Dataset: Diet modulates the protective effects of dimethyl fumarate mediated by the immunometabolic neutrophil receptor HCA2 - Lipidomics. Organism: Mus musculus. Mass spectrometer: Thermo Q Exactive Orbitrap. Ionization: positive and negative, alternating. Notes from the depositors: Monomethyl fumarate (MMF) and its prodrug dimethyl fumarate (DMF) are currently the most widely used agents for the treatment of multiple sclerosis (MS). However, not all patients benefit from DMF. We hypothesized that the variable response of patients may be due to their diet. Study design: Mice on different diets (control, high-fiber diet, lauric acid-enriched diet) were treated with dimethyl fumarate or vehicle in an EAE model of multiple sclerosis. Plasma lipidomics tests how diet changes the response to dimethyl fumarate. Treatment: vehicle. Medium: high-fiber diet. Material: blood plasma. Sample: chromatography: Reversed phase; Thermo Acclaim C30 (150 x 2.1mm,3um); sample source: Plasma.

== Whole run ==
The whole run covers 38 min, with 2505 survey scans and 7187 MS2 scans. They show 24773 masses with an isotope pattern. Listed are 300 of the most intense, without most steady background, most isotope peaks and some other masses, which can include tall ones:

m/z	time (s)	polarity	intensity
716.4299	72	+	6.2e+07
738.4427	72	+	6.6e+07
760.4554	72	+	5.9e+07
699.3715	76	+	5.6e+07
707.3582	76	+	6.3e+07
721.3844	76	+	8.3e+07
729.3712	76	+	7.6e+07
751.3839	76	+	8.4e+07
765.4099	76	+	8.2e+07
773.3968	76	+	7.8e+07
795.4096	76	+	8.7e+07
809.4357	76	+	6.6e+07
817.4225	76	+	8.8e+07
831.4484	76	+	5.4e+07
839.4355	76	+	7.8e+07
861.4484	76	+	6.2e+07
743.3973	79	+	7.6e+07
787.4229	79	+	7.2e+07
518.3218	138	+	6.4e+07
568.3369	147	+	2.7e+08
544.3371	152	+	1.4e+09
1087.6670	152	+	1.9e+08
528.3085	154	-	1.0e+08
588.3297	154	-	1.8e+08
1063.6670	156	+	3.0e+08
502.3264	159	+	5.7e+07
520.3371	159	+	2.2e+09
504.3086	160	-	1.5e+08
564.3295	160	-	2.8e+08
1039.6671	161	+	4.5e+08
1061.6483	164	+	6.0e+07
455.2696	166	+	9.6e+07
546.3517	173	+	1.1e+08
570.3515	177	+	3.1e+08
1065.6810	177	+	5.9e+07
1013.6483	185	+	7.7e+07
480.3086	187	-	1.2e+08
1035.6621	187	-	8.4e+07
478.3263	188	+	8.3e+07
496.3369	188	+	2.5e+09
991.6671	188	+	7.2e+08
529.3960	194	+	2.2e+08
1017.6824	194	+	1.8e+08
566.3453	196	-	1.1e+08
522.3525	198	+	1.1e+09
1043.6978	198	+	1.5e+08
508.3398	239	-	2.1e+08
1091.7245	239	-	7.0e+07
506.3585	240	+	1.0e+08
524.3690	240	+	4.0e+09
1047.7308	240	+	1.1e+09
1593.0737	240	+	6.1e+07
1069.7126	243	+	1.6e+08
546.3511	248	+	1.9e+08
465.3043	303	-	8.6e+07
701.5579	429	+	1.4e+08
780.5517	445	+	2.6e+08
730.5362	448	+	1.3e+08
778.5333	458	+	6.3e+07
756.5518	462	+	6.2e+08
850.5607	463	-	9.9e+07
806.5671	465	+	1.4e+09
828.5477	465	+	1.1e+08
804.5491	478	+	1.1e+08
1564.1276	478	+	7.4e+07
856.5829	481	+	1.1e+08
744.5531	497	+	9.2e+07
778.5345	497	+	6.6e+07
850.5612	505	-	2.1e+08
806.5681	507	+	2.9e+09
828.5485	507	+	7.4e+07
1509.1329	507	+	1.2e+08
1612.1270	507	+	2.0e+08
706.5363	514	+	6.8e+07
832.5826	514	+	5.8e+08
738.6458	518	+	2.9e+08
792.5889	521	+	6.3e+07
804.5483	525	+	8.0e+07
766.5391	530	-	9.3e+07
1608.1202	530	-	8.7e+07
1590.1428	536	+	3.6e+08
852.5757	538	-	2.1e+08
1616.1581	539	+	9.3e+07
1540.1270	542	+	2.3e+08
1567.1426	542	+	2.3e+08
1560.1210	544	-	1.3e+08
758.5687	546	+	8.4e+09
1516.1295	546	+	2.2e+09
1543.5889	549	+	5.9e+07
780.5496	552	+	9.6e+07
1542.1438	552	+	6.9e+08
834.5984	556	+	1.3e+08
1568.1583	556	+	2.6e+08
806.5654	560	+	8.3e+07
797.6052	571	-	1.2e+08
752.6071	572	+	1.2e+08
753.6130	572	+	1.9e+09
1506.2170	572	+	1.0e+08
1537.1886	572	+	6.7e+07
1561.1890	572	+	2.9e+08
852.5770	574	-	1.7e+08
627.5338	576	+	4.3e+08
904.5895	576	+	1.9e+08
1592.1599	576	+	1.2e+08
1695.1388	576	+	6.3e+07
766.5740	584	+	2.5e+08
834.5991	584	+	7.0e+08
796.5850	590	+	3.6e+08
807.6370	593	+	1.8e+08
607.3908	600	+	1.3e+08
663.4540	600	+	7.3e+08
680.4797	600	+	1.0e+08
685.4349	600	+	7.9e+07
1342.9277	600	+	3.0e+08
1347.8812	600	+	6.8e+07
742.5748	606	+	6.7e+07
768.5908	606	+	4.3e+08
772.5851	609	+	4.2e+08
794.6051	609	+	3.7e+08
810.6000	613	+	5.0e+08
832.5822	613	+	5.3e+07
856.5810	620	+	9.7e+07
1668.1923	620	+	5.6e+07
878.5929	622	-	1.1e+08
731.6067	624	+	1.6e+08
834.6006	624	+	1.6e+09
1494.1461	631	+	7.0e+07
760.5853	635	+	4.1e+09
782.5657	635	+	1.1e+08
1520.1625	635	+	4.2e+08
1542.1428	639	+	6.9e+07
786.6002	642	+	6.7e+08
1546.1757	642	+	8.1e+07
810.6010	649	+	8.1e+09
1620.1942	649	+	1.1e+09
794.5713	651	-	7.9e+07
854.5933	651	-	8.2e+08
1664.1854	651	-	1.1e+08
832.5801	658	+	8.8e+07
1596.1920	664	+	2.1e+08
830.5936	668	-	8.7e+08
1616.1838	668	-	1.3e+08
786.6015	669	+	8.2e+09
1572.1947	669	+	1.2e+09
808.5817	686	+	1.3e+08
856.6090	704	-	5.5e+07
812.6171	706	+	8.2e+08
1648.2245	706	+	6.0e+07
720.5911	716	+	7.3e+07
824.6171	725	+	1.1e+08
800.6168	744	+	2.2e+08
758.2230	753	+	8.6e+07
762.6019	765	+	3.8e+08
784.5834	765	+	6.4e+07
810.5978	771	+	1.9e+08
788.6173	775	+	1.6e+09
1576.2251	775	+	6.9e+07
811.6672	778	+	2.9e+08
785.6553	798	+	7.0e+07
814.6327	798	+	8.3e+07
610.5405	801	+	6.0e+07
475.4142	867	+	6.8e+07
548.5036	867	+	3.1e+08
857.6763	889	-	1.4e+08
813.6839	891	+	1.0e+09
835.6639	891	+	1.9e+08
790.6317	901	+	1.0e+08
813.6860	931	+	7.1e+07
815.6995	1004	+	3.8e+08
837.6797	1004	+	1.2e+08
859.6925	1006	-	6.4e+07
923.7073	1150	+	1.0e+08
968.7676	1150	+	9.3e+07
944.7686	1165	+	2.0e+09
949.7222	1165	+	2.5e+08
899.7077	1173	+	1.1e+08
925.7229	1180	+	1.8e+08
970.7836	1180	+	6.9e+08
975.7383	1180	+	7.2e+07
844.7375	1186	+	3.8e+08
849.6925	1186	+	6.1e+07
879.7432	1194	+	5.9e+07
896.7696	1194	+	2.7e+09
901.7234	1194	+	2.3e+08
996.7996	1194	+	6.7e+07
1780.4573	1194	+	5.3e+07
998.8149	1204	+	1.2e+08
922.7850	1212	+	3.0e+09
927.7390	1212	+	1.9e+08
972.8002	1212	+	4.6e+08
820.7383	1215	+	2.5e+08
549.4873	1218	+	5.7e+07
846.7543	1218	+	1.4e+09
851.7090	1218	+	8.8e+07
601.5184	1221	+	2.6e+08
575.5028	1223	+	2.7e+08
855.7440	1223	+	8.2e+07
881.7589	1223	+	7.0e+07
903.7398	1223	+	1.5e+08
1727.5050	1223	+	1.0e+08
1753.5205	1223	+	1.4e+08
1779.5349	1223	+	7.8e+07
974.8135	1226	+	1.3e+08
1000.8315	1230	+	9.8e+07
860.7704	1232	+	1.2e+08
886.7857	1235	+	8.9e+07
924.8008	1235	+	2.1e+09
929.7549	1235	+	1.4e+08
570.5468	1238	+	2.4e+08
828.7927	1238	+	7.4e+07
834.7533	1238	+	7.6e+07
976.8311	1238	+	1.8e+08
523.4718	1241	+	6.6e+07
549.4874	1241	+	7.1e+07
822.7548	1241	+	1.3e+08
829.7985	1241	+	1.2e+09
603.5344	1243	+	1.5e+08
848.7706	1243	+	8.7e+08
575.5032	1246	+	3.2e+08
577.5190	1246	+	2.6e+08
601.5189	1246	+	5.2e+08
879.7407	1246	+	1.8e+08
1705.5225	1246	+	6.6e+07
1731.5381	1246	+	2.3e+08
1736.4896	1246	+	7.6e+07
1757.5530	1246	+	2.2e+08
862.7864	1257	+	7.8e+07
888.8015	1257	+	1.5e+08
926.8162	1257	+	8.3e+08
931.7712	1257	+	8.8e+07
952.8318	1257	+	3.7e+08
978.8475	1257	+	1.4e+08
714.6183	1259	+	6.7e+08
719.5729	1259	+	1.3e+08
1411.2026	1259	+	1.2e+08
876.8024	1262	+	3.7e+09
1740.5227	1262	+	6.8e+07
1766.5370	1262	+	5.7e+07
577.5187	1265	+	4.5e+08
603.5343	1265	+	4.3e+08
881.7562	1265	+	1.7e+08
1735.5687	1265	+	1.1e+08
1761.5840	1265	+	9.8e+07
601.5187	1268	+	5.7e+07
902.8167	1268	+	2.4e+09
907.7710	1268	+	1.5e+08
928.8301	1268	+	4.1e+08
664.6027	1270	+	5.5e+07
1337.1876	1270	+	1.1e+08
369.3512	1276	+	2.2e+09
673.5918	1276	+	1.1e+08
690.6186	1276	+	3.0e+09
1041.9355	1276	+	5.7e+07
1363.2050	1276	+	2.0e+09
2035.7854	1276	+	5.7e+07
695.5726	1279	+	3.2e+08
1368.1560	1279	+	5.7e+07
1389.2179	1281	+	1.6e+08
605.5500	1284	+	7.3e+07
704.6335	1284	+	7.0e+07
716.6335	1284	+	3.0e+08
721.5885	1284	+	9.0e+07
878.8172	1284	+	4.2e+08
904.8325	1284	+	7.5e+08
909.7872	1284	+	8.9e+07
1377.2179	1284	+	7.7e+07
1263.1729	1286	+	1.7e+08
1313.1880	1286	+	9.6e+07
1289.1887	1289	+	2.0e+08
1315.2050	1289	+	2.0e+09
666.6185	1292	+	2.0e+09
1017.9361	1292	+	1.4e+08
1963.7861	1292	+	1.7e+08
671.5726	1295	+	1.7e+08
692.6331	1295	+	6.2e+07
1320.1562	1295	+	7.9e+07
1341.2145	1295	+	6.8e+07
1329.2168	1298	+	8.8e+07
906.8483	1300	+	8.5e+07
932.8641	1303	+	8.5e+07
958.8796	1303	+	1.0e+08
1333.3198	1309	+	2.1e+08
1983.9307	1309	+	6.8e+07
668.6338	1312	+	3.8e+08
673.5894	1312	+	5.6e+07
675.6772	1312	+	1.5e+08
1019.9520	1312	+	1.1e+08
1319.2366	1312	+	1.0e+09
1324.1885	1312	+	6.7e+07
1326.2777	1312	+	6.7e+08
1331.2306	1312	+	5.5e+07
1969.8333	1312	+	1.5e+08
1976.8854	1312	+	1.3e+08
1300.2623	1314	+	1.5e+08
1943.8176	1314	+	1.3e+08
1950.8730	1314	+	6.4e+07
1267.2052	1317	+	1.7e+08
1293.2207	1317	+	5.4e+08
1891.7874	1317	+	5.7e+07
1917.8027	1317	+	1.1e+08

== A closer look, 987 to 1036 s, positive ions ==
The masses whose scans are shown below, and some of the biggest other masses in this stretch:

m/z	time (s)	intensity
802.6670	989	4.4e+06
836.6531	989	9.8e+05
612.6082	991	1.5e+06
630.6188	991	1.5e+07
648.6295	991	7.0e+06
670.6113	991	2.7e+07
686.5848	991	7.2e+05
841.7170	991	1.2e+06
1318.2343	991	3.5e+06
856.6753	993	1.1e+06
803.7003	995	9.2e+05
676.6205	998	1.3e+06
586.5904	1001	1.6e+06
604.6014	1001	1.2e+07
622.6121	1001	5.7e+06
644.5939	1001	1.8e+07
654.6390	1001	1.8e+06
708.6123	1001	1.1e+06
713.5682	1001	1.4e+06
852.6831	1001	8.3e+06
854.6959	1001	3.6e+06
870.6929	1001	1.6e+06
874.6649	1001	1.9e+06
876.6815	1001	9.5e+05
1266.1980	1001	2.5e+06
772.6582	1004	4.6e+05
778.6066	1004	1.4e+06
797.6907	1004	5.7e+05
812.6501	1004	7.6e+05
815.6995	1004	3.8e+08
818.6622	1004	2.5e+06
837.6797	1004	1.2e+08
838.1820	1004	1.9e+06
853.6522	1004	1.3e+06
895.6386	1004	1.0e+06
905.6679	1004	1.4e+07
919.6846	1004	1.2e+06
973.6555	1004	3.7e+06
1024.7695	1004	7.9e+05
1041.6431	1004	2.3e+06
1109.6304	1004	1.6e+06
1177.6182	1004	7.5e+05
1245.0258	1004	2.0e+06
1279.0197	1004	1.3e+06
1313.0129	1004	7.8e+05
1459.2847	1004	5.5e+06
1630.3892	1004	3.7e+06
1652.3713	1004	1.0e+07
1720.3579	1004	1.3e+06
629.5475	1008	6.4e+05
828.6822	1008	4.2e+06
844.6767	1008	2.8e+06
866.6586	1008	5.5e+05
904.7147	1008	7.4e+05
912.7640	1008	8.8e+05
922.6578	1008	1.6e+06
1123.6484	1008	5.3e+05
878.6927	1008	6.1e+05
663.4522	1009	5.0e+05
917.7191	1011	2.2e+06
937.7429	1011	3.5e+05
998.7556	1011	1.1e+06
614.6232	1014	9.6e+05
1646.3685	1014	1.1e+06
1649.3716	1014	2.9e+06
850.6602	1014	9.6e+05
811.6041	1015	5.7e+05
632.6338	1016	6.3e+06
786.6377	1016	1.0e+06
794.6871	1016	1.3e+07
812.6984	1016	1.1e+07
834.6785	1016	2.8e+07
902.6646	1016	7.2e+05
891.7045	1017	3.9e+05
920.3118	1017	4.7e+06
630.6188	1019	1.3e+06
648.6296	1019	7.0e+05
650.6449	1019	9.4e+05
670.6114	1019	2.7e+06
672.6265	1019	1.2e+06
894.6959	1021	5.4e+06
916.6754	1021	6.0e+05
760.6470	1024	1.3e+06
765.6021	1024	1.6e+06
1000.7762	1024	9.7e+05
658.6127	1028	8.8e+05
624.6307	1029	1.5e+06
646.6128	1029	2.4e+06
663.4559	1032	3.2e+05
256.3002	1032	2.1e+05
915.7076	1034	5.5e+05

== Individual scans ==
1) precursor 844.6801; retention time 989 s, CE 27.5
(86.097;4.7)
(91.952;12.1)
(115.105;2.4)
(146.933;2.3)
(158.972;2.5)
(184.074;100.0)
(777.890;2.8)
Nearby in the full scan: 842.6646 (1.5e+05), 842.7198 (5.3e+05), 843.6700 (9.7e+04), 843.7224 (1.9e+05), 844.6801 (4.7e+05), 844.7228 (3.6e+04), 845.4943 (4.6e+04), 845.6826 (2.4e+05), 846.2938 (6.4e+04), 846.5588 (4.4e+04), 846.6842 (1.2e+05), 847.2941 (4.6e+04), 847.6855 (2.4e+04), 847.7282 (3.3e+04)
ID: Fragments are those of a phosphatidylcholine. Mass fits PC 40:1, C48H94NO8P, as [M+H]+.
Assigned peaks: 86.097 = C5H12N+; 184.074 = C5H15NO4P+

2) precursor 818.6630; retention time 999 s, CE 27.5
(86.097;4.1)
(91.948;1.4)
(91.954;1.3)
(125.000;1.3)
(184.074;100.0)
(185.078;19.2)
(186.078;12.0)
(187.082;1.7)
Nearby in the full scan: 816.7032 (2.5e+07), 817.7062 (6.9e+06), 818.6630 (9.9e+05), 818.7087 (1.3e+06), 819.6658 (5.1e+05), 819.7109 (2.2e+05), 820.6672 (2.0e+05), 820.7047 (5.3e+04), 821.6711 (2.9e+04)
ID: C46H93NO8P+; most likely C46H92NO8P as [M+H]+. No structure assigned. Likely class: Glycerophospholipids. A better scan would help confirm this. The spectrum may be mixed.
Assigned peaks: 86.097 = C5H12N+; 184.074 = C5H15NO4P+

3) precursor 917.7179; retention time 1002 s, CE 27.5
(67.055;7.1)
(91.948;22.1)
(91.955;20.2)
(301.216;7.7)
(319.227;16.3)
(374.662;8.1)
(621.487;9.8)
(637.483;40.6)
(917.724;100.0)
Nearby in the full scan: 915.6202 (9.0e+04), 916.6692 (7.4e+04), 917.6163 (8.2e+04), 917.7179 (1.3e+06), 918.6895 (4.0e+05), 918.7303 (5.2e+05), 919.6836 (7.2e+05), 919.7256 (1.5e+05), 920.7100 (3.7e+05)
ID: Ion formula probably C57H98NaO7+.
Assigned peaks: 67.055 = C5H7+; 917.724 = C57H98NaO7+ (precursor)

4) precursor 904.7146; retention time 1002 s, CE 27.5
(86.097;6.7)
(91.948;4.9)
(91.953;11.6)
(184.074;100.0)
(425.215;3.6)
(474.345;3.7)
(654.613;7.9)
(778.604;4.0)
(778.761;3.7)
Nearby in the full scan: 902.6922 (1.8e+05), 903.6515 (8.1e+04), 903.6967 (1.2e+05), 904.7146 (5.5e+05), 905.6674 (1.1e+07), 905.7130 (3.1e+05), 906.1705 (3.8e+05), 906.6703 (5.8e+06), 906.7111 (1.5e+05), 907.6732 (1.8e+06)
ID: C54H99NO7P+; most likely C54H98NO7P as [M+H]+. No structure assigned. Likely class: Glycerophospholipids.
Assigned peaks: 86.097 = C5H12N+; 184.074 = C5H15NO4P+

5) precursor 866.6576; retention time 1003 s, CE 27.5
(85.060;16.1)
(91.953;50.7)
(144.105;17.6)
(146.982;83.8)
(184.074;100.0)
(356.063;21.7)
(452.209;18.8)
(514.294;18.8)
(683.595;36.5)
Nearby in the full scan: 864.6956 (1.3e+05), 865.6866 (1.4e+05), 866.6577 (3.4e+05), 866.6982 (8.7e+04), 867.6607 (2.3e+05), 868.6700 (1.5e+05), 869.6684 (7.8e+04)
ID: This mass peaks at the same time as that of scan 1, and together they fit one molecule, C48H94NO8P, as [M+H]+ there and [M+Na]+ here. So this ion is probably C48H94NNaO8P+.
Assigned peaks: 146.982 = C2H5NaO4P+; 514.294 = C24H46NNaO7P+

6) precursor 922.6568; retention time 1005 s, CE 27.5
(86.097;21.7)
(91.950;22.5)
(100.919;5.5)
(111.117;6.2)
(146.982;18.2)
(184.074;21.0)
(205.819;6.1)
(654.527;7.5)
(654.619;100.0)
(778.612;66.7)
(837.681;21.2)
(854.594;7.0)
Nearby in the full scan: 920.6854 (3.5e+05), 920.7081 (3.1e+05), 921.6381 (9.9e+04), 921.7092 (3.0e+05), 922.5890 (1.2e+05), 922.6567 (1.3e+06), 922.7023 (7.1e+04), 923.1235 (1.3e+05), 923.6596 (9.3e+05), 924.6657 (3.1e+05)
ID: Fragments with one fitting formula: 111.117 C8H15+, 86.097 C5H12N+.

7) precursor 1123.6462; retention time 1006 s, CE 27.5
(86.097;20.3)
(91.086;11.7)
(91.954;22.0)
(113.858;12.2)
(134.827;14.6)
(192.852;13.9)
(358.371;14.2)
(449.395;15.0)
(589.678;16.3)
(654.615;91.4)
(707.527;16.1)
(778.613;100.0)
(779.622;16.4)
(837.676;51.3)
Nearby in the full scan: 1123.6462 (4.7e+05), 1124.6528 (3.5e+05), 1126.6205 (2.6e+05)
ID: Fragments with one fitting formula: 91.086 C3H11N2O+, 86.097 C5H12N+.

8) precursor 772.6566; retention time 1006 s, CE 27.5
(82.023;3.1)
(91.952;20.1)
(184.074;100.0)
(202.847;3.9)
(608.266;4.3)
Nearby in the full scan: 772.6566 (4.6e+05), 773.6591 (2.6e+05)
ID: Likely the lipid PE O-40:0 (C45H92NO7P, [M+H-H2O]+).
Assigned peaks: 184.074 = C5H15NO4P+

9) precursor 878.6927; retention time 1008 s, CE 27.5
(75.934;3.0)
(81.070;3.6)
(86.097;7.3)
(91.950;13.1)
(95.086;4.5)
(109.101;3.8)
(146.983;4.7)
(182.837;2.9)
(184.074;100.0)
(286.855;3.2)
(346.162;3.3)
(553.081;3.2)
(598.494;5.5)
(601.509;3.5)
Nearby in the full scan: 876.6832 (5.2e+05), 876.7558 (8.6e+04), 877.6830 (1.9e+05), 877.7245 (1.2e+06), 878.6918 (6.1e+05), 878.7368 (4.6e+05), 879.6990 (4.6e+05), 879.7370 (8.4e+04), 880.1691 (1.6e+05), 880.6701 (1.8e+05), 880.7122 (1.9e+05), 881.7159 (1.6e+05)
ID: C52H97NO7P+; most likely C52H96NO7P as [M+H]+. No structure assigned.
Assigned peaks: 86.097 = C5H12N+; 95.086 = C7H11+; 184.074 = C5H15NO4P+; 598.494 = C35H69NO4P+

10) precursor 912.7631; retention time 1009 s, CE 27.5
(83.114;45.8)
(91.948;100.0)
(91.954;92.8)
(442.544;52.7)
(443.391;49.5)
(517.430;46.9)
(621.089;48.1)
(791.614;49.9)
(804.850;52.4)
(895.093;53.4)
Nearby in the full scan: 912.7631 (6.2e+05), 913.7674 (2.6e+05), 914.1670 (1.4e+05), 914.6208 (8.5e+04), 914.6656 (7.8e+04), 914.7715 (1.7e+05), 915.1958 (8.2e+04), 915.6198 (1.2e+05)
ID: Ion formula probably C57H102NO7+. Another ion of the same compound would help confirm this. Some main peaks are unassigned, so the spectrum may be mixed.

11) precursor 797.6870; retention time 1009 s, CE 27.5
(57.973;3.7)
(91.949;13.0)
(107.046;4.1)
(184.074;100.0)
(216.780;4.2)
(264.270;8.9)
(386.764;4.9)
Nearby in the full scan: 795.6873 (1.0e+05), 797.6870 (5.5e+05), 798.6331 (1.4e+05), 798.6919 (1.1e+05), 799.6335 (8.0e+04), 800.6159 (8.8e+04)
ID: Ion formula probably C47H94N2O5P+. Another ion of the same compound would help confirm this.
Assigned peaks: 184.074 = C5H15NO4P+; 264.270 = C18H34N+

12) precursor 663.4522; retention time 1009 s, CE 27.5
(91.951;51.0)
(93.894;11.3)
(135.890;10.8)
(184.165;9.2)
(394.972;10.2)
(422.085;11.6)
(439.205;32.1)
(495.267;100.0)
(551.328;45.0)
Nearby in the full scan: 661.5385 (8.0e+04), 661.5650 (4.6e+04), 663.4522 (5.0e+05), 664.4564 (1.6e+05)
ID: Tentatively Tris(2,4-di-tert-butylphenyl)phosphate, CC(C)(C)c1ccc(OP(=O)(Oc2ccc(C(C)(C)C)cc2C(C)(C)C)Oc2ccc(C(C)(C)C)cc2C(C)(C)C)c(C(C)(C)C)c1 (C42H63O4P, [M+H]+). A better scan would help confirm this.
Assigned peaks: 439.205 = C26H32O4P+; 495.267 = C30H40O4P+ loss of C12H24; 551.328 = C34H48O4P+ loss of C8H16
Possible structures for C42H63O4P [M+H]+ (probability): Tris(2,4-di-tert-butylphenyl)phosphate, CC(C)(C)c1ccc(OP(=O)(Oc2ccc(C(C)(C)C)cc2C(C)(C)C)Oc2ccc(C(C)(C)C)cc2C(C)(C)C)c(C(C)(C)C)c1 (0.64); tris(3,5-ditert-butylphenyl) phosphate, CC(C)(C)c1cc(OP(=O)(Oc2cc(C(C)(C)C)cc(C(C)(C)C)c2)Oc2cc(C(C)(C)C)cc(C(C)(C)C)c2)cc(C(C)(C)C)c1 (0.06); other (0.30)

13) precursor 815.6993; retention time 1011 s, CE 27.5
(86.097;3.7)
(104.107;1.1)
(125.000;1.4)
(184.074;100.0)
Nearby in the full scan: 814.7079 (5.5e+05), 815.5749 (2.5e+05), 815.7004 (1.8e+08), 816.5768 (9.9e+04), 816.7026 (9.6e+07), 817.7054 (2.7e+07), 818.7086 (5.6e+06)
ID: [M+H]+ of SM 42:1;O2, C47H95N2O6P.
Assigned peaks: 184.074 = C5H15NO4P+

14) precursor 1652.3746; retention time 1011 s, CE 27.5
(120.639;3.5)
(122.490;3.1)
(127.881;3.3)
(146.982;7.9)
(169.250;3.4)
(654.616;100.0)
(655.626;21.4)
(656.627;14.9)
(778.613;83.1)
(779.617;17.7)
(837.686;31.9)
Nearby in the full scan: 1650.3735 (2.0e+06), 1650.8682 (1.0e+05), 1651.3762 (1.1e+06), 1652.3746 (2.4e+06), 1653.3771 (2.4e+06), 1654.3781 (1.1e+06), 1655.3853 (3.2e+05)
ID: Comes out with scan 13, and together they fit one molecule, C47H95N2O6P, as [M+H]+ there and [2M+Na]+ here. The ion is then C94H190N4NaO12P2+.

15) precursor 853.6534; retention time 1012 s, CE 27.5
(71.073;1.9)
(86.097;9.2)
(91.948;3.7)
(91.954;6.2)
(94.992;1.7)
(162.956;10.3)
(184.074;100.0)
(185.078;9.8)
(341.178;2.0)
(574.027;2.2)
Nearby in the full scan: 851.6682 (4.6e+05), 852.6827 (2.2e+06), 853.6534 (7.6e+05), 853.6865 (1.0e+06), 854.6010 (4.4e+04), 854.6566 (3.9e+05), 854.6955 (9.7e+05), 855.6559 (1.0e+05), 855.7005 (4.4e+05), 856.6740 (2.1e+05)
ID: Comes out with scan 13, and together they fit one molecule, C47H95N2O6P, as [M+H]+ there and [M+K]+ here. Likely the lipid SM 42:1;O2 (C47H95N2O6P, [M+K]+). Another ion of the same compound would help confirm this. The spectrum may be mixed.
Assigned peaks: 86.097 = C5H12N+; 162.956 = C2H5KO4P+

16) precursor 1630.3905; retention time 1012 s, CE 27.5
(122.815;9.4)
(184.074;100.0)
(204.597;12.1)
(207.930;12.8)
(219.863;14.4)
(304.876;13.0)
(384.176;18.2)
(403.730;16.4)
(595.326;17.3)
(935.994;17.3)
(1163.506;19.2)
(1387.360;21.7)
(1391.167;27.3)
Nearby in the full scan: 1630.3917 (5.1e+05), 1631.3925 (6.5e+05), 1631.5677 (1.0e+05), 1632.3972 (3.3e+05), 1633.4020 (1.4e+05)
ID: Elutes with scan 13, and the two masses fit one molecule, C47H95N2O6P, as [M+H]+ there and [2M+H]+ here. Likely the lipid SM 42:1;O2 (C47H95N2O6P, [2M+H]+). Another ion of the same compound would help confirm this.
Assigned peaks: 184.074 = C5H15NO4P+

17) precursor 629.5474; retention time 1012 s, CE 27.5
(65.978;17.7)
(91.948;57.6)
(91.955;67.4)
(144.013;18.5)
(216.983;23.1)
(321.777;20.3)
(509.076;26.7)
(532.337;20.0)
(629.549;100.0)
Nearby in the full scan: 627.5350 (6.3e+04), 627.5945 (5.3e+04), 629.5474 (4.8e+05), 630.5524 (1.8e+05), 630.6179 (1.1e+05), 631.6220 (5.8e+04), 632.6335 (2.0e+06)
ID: Reads as inorganic or metal-containing ion.

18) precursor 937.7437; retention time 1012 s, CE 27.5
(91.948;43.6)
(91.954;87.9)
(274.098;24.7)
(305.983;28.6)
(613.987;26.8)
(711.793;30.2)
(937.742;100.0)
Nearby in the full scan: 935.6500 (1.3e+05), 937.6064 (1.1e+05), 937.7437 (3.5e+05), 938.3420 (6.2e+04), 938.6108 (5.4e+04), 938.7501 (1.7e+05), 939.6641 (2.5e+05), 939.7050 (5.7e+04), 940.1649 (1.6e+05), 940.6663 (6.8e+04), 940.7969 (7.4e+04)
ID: Composition C57H102NaO8+; not identified further. A better scan would help confirm this. Some main peaks are unassigned, so the spectrum may be mixed.

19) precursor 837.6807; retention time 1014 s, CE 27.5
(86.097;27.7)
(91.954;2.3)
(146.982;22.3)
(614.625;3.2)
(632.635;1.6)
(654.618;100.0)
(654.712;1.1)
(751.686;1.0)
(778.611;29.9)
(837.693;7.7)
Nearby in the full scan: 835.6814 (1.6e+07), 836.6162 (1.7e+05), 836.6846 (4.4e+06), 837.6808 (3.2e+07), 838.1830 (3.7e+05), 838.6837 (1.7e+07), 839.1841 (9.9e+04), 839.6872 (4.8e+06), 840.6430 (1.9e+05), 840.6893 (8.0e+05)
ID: Appears at about the same time as scan 13, and together they fit one molecule, C47H95N2O6P, as [M+H]+ there and [M+Na]+ here. Likely the lipid SM 42:1;O2 (C47H95N2O6P, [M+Na]+).
Assigned peaks: 86.097 = C5H12N+; 146.982 = C2H5NaO4P+; 778.611 = C44H86NNaO6P+ loss of C3H9N; 837.693 = C47H95N2NaO6P+ (precursor)

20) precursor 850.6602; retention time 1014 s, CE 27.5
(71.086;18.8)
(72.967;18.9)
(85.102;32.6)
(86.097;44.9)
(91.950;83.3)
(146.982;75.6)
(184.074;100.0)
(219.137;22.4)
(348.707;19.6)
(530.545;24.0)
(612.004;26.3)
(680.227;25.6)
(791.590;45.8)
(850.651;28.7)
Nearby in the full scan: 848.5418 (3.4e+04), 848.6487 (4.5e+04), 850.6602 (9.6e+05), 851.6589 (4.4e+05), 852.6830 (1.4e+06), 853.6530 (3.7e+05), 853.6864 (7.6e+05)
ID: Ion formula probably C48H94NNaO7P+. Likely class: Glycerophospholipids.
Assigned peaks: 71.086 = C5H11+; 85.102 = C6H13+; 86.097 = C5H12N+; 146.982 = C2H5NaO4P+; 219.137 = C12H20NaO2+; 791.590 = C45H85NaO7P+ loss of C3H9N

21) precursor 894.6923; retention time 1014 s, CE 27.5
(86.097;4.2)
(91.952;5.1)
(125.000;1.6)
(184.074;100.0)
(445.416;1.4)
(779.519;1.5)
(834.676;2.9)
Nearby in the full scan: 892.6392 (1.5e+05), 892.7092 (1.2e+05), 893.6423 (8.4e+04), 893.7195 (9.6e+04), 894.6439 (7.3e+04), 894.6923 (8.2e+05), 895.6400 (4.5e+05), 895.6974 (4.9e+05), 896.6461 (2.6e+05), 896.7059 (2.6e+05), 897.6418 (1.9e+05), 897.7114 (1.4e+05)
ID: PC 44:4, C52H96NO8P, [M+H]+; phosphatidylcholine by its class-specific fragments.
Assigned peaks: 86.097 = C5H12N+; 184.074 = C5H15NO4P+

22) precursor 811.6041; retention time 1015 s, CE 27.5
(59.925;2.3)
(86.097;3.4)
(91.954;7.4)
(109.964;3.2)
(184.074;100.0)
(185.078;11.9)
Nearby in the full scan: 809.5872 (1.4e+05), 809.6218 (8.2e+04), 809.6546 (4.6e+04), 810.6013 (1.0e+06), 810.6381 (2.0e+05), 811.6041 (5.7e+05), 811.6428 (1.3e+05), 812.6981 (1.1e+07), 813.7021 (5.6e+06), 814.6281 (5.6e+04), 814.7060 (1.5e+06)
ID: [M+H]+ of PC 38:4, C46H84NO8P. What was isolated is the M+1 isotope of that ion.

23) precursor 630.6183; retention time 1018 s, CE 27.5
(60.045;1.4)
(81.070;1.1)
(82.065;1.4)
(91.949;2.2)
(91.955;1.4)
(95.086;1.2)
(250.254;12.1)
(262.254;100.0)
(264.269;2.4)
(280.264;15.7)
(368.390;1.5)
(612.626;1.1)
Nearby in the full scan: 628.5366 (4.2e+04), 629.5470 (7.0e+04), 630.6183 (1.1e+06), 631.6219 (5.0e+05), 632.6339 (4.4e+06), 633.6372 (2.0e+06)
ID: A weak lead: Cer 42:2;O2, C42H81NO3, [M+H-H2O]+.
Assigned peaks: 250.254 = C17H32N+; 262.254 = C18H32N+; 280.264 = C18H34NO+

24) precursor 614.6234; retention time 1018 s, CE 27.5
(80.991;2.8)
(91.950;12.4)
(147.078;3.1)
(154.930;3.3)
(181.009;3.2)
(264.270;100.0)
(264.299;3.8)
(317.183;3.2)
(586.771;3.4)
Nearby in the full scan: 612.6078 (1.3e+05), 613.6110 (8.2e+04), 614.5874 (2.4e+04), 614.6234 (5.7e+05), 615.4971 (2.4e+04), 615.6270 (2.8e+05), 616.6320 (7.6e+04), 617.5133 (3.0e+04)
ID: A weak lead: Cer 42:1;O2, C42H83NO3, [M+H-2H2O]+. A better scan would help confirm this.
Assigned peaks: 264.270 = C18H34N+

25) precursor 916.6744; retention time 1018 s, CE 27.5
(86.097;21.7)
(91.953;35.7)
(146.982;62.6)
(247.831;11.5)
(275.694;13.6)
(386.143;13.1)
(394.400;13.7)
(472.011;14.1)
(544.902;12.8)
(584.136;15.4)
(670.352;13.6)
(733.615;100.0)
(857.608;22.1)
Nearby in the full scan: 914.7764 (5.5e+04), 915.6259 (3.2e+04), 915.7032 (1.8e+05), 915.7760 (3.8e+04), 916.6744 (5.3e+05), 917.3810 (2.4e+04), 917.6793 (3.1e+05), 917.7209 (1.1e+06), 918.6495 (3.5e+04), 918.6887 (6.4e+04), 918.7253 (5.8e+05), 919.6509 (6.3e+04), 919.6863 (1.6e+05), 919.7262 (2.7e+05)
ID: Appears at about the same time as scan 21, and the two masses fit one molecule, C52H96NO8P, as [M+H]+ there and [M+Na]+ here. [M+Na]+ of PC 44:4, C52H96NO8P. Another ion of the same compound would help confirm this.
Assigned peaks: 86.097 = C5H12N+; 146.982 = C2H5NaO4P+; 857.608 = C49H87NaO8P+ loss of C3H9N

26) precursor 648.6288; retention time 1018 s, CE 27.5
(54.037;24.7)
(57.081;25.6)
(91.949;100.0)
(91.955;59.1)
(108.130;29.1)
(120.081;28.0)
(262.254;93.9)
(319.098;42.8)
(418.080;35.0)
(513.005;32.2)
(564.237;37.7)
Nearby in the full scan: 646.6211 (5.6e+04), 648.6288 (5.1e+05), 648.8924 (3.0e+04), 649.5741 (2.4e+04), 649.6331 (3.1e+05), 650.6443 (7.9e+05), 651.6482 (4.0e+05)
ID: Ion formula probably C42H82NO3+. Some main peaks are unassigned, so the spectrum may be mixed.

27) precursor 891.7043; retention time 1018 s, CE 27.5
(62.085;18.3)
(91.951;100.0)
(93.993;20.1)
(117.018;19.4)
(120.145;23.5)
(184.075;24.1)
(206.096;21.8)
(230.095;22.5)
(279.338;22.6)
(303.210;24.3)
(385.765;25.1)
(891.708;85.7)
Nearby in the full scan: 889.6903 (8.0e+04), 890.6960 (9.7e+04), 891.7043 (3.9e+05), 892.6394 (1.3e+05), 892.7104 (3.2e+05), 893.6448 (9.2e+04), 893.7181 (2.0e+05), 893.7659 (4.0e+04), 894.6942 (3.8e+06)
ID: Ion formula probably C55H96NaO7+. A better scan would help confirm this. Some main peaks are unassigned, so the spectrum may be mixed.

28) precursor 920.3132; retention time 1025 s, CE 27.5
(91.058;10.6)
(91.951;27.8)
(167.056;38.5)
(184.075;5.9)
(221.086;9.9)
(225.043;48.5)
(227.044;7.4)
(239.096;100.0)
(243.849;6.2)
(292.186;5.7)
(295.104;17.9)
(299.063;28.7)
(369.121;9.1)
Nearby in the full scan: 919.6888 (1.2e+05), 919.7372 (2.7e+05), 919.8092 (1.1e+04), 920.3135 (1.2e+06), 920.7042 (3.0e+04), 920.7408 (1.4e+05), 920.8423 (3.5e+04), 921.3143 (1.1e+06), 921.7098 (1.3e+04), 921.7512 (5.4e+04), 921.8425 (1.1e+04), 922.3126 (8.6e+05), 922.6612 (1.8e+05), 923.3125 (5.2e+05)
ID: Reads as siloxane background ion.

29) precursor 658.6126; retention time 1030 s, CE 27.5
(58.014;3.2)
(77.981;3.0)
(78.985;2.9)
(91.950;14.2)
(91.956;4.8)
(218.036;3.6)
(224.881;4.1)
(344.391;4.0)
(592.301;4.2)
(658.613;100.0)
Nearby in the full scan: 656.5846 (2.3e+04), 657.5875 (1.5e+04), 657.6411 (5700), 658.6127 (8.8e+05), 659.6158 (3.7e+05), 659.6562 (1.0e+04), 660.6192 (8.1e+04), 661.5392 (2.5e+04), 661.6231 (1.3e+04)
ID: Ion formula probably C41H81NNaO3+. Another ion of the same compound would help confirm this.

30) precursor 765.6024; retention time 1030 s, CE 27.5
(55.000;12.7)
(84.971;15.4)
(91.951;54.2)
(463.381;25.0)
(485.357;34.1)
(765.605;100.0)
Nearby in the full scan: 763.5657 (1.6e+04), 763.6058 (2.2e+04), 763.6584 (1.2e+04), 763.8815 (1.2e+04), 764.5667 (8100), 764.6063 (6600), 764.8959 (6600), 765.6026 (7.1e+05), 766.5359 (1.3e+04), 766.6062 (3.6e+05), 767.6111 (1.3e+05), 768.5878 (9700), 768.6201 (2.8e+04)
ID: Ion formula probably C49H81O6+. A better scan would help confirm this.

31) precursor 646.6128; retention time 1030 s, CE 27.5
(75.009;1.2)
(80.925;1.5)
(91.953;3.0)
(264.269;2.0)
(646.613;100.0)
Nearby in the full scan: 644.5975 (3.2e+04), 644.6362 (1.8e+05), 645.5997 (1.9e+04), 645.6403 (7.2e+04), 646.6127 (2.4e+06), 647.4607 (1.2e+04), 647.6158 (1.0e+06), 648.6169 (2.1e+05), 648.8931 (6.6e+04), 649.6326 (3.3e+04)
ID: Composition C40H81NNaO3+; not identified further. Another ion of the same compound would help confirm this.

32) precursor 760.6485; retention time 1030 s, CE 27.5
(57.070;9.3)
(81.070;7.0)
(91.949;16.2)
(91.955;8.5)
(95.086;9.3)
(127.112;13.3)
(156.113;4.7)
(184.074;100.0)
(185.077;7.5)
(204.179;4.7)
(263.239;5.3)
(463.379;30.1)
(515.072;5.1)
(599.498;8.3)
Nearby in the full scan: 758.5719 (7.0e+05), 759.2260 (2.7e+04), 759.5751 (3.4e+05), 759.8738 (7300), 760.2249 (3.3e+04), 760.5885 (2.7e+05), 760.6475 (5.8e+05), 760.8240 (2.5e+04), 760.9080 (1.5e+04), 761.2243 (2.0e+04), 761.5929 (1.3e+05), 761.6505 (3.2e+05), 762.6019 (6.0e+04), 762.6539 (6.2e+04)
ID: Fragments with one fitting formula: 95.086 C7H11+, 81.070 C6H9+, 57.070 C4H9+.

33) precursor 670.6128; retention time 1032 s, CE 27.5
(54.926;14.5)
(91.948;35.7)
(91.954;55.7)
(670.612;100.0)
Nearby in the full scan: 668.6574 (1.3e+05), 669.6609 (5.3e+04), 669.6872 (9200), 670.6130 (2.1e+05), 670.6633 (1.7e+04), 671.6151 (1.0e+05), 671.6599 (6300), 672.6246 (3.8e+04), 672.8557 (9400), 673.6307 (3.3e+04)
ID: Ion formula probably C42H81NNaO3+. Another ion of the same compound would help confirm this. Some main peaks are unassigned, so the spectrum may be mixed.

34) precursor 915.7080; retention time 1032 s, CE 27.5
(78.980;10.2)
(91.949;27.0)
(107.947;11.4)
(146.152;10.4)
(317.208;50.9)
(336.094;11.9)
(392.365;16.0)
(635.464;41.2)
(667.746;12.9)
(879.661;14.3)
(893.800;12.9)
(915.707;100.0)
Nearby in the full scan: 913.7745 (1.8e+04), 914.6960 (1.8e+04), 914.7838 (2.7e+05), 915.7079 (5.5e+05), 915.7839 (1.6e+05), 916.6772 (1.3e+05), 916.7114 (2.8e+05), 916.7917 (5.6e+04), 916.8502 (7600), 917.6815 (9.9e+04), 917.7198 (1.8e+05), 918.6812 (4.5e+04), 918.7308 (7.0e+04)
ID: Ion formula probably C57H96NaO7+.
Assigned peaks: 78.980 = C2NaO2+; 317.208 = C18H30NaO3+; 915.707 = C57H96NaO7+ (precursor)

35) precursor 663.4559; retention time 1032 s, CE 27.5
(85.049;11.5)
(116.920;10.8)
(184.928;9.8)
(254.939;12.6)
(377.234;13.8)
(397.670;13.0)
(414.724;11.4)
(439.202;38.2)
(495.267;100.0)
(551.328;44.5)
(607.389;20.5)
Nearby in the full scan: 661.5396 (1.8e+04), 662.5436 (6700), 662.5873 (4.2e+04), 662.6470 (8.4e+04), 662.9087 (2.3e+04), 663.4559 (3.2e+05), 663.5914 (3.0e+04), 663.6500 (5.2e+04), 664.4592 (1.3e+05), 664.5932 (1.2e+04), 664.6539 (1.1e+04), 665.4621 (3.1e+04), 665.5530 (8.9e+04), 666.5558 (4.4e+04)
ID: Likely Tris(2,4-di-tert-butylphenyl)phosphate, CC(C)(C)c1ccc(OP(=O)(Oc2ccc(C(C)(C)C)cc2C(C)(C)C)Oc2ccc(C(C)(C)C)cc2C(C)(C)C)c(C(C)(C)C)c1 or a close isomer (C42H63O4P, [M+H]+). Likely class: Organic phosphoric acids and derivatives.
Assigned peaks: 439.202 = C26H32O4P+; 495.267 = C30H40O4P+ loss of C12H24; 551.328 = C34H48O4P+ loss of C8H16; 607.389 = C38H56O4P+ loss of C4H8
Possible structures for C42H63O4P [M+H]+ (probability): Tris(2,4-di-tert-butylphenyl)phosphate, CC(C)(C)c1ccc(OP(=O)(Oc2ccc(C(C)(C)C)cc2C(C)(C)C)Oc2ccc(C(C)(C)C)cc2C(C)(C)C)c(C(C)(C)C)c1 (0.47); tris(3,5-ditert-butylphenyl) phosphate, CC(C)(C)c1cc(OP(=O)(Oc2cc(C(C)(C)C)cc(C(C)(C)C)c2)Oc2cc(C(C)(C)C)cc(C(C)(C)C)c2)cc(C(C)(C)C)c1 (0.04); other (0.49)

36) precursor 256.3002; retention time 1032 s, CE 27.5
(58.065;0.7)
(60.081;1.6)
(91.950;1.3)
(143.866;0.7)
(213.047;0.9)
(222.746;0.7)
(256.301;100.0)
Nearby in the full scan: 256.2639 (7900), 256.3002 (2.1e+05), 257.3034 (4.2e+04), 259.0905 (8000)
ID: Composition C17H38N+; not identified further. A better scan would help confirm this.

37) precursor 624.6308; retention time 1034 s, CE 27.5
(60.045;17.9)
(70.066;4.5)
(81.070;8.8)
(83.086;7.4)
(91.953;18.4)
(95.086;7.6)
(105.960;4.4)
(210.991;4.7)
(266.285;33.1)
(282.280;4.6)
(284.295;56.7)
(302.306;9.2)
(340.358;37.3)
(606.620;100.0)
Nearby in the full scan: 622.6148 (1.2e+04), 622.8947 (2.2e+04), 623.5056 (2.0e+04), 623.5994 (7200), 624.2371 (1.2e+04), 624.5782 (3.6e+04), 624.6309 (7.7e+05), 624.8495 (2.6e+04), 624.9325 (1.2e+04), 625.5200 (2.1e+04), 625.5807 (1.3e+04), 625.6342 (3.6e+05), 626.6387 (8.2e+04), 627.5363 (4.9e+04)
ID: C40H81NO3, [M+H]+: Cer 40:0;O2 or an isomer (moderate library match). (ceramide).
Assigned peaks: 95.086 = C7H11+; 266.285 = C18H36N+; 284.295 = C18H38NO+; 302.306 = C18H40NO2+; 340.358 = C22H46NO+; 606.620 = C40H80NO2+ loss of H2O

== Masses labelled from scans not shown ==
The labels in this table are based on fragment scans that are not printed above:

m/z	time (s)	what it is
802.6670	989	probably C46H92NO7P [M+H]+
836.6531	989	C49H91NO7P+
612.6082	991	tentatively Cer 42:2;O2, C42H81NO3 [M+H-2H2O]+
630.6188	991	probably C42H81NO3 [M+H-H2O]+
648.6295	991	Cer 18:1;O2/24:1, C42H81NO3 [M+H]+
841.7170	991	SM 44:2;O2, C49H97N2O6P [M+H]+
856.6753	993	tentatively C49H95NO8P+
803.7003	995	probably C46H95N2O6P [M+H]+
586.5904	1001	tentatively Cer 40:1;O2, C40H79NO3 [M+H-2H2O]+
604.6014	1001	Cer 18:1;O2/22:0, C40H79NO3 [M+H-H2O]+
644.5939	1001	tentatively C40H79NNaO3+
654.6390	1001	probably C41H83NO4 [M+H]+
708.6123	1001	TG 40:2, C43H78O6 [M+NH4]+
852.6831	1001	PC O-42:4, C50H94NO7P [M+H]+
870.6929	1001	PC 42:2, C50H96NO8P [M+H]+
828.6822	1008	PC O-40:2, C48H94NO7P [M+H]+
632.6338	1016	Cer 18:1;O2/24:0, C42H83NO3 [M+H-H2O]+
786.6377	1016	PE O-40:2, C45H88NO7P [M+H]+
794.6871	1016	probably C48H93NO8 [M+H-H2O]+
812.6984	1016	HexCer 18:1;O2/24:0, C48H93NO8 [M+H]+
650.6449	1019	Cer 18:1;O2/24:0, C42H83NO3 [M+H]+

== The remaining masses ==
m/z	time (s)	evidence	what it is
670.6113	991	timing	probably [M+Na]+ of the molecule that gives 648.6295 (Cer 18:1;O2/24:1)
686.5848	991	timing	probably [M+K]+ of the molecule that gives 648.6295 (Cer 18:1;O2/24:1)
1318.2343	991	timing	probably [2M+Na]+ of the molecule that gives 648.6295 (Cer 18:1;O2/24:1)
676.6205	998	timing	probably [M+Na]+ of the molecule that gives 654.6390 (C41H83NO4)
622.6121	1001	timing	probably [M+H]+ of the molecule that gives 604.6014 (Cer 18:1;O2/22:0)
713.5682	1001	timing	probably [M+Na]+ of the molecule that gives 708.6123 (TG 40:2)
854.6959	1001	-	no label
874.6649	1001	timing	probably [M+Na]+ of the molecule that gives 852.6831 (PC O-42:4)
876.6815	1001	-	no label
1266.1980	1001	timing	probably [2M+Na]+ of the molecule that gives 604.6014 (Cer 18:1;O2/22:0)
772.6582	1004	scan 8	likely PE O-40:0, C45H92NO7P [M+H-H2O]+
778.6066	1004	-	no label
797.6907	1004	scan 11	tentatively C47H94N2O5P+
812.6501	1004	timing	probably [M+Na]+ of the molecule that gives 772.6582 (likely PE O-40:0)
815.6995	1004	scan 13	SM 42:1;O2, C47H95N2O6P [M+H]+
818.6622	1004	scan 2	probably C46H92NO8P [M+H]+ (the spectrum may be mixed)
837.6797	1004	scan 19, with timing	probably [M+Na]+ of the molecule that gives 815.6995 (SM 42:1;O2)
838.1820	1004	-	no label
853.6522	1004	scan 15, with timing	probably [M+K]+ of the molecule that gives 815.6995 (SM 42:1;O2)
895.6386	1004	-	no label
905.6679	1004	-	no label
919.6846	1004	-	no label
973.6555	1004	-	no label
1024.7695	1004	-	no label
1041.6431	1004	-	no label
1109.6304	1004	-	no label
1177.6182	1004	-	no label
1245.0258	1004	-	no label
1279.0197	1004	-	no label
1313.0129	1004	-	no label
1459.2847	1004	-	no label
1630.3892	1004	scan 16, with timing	probably [2M+H]+ of the molecule that gives 815.6995 (SM 42:1;O2)
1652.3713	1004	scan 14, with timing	probably [2M+Na]+ of the molecule that gives 815.6995 (SM 42:1;O2)
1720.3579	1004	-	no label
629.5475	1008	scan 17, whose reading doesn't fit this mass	no label
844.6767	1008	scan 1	PC 40:1, C48H94NO8P [M+H]+
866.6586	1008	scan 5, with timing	probably [M+Na]+ of the molecule that gives 844.6767 (PC 40:1)
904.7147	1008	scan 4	probably C54H98NO7P [M+H]+
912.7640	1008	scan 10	tentatively C57H102NO7+ (the spectrum may be mixed)
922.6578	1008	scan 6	no label
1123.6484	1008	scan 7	no label
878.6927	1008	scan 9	probably C52H96NO7P [M+H]+
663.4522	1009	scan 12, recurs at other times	tentatively Tris(2,4-di-tert-butylphenyl)phosphate, C42H63O4P [M+H]+, usually a lab contaminant (perhaps background, or a peak's tail)
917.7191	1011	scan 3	tentatively C57H98NaO7+
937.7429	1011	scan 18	probably C57H102NaO8+ (the spectrum may be mixed)
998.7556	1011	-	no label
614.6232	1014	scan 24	tentatively Cer 42:1;O2, C42H83NO3 [M+H-2H2O]+
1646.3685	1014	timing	probably [2M+Na]+ of the molecule that gives 812.6984 (HexCer 18:1;O2/24:0)
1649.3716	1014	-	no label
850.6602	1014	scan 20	tentatively C48H94NNaO7P+
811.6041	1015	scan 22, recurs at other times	perhaps an isotope peak of C46H85NO8P+ (perhaps background, or a peak's tail)
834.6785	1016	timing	probably [M+Na]+ of the molecule that gives 812.6984 (HexCer 18:1;O2/24:0)
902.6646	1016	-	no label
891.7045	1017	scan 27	tentatively C55H96NaO7+ (the spectrum may be mixed)
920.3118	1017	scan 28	probably a siloxane background ion
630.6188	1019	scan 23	tentatively Cer 42:2;O2, C42H81NO3 [M+H-H2O]+
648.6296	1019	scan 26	tentatively C42H82NO3+ (the spectrum may be mixed)
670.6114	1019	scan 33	tentatively C42H81NNaO3+ (the spectrum may be mixed)
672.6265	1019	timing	probably [M+Na]+ of the molecule that gives 650.6449 (Cer 18:1;O2/24:0)
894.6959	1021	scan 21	PC 44:4, C52H96NO8P [M+H]+
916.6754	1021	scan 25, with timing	probably [M+Na]+ of the molecule that gives 894.6959 (PC 44:4)
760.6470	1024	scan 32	no label
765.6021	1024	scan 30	tentatively C49H81O6+
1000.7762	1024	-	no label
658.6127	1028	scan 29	tentatively C41H81NNaO3+
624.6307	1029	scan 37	tentatively Cer 40:0;O2 or an isomer, C40H81NO3 [M+H]+
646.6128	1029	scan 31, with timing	probably [M+Na]+ of the molecule that gives 624.6307 (tentatively Cer 40:0;O2 or an isomer)
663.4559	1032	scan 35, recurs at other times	likely Tris(2,4-di-tert-butylphenyl)phosphate or an isomer, C42H63O4P [M+H]+, usually a lab contaminant (perhaps background, or a peak's tail)
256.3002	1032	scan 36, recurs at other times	probably C17H38N+ (perhaps background, or a peak's tail)
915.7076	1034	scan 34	tentatively C57H96NaO7+

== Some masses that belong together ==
- At 991 s, 4 masses probably come from one molecule, Cer 18:1;O2/24:1 (C42H81NO3): 648.6295 [M+H]+, 670.6113 [M+Na]+, 686.5848 [M+K]+ and 1318.2343 [2M+Na]+.
- At 1001 s, 2 masses probably come from one molecule, PC O-42:4 (C50H94NO7P): 852.6831 [M+H]+ and 874.6649 [M+Na]+.
- At 1001 s, 2 masses probably come from one molecule, TG 40:2 (C43H78O6): 708.6123 [M+NH4]+ and 713.5682 [M+Na]+.
- At 1001 s, 3 masses probably come from one molecule, Cer 18:1;O2/22:0 (C40H79NO3): 604.6014 [M+H-H2O]+, 622.6121 [M+H]+ and 1266.1980 [2M+Na]+.
- At 1001 s, 2 masses probably come from one molecule, C41H83NO4: 654.6390 [M+H]+ and 676.6205 [M+Na]+.
- At 1004 s, 5 masses probably come from one molecule, SM 42:1;O2 (C47H95N2O6P): 815.6995 [M+H]+, 837.6797 [M+Na]+, 853.6522 [M+K]+, 1630.3892 [2M+H]+ and 1652.3713 [2M+Na]+.
- At 1004 s, 2 masses probably come from one molecule, likely PE O-40:0 (C45H92NO7P): 772.6582 [M+H-H2O]+ and 812.6501 [M+Na]+.
- At 1008 s, 2 masses probably come from one molecule, PC 40:1 (C48H94NO8P): 844.6767 [M+H]+ and 866.6586 [M+Na]+.
- At 1016 s, 3 masses probably come from one molecule, HexCer 18:1;O2/24:0 (C48H93NO8): 812.6984 [M+H]+, 834.6785 [M+Na]+ and 1646.3685 [2M+Na]+.
- At 1019 s, 2 masses probably come from one molecule, Cer 18:1;O2/24:0 (C42H83NO3): 650.6449 [M+H]+ and 672.6265 [M+Na]+.
- At 1021 s, 2 masses probably come from one molecule, PC 44:4 (C52H96NO8P): 894.6959 [M+H]+ and 916.6754 [M+Na]+.
- At 1029 s, 2 masses probably come from one molecule, tentatively Cer 40:0;O2 or an isomer (C40H81NO3): 624.6307 [M+H]+ and 646.6128 [M+Na]+.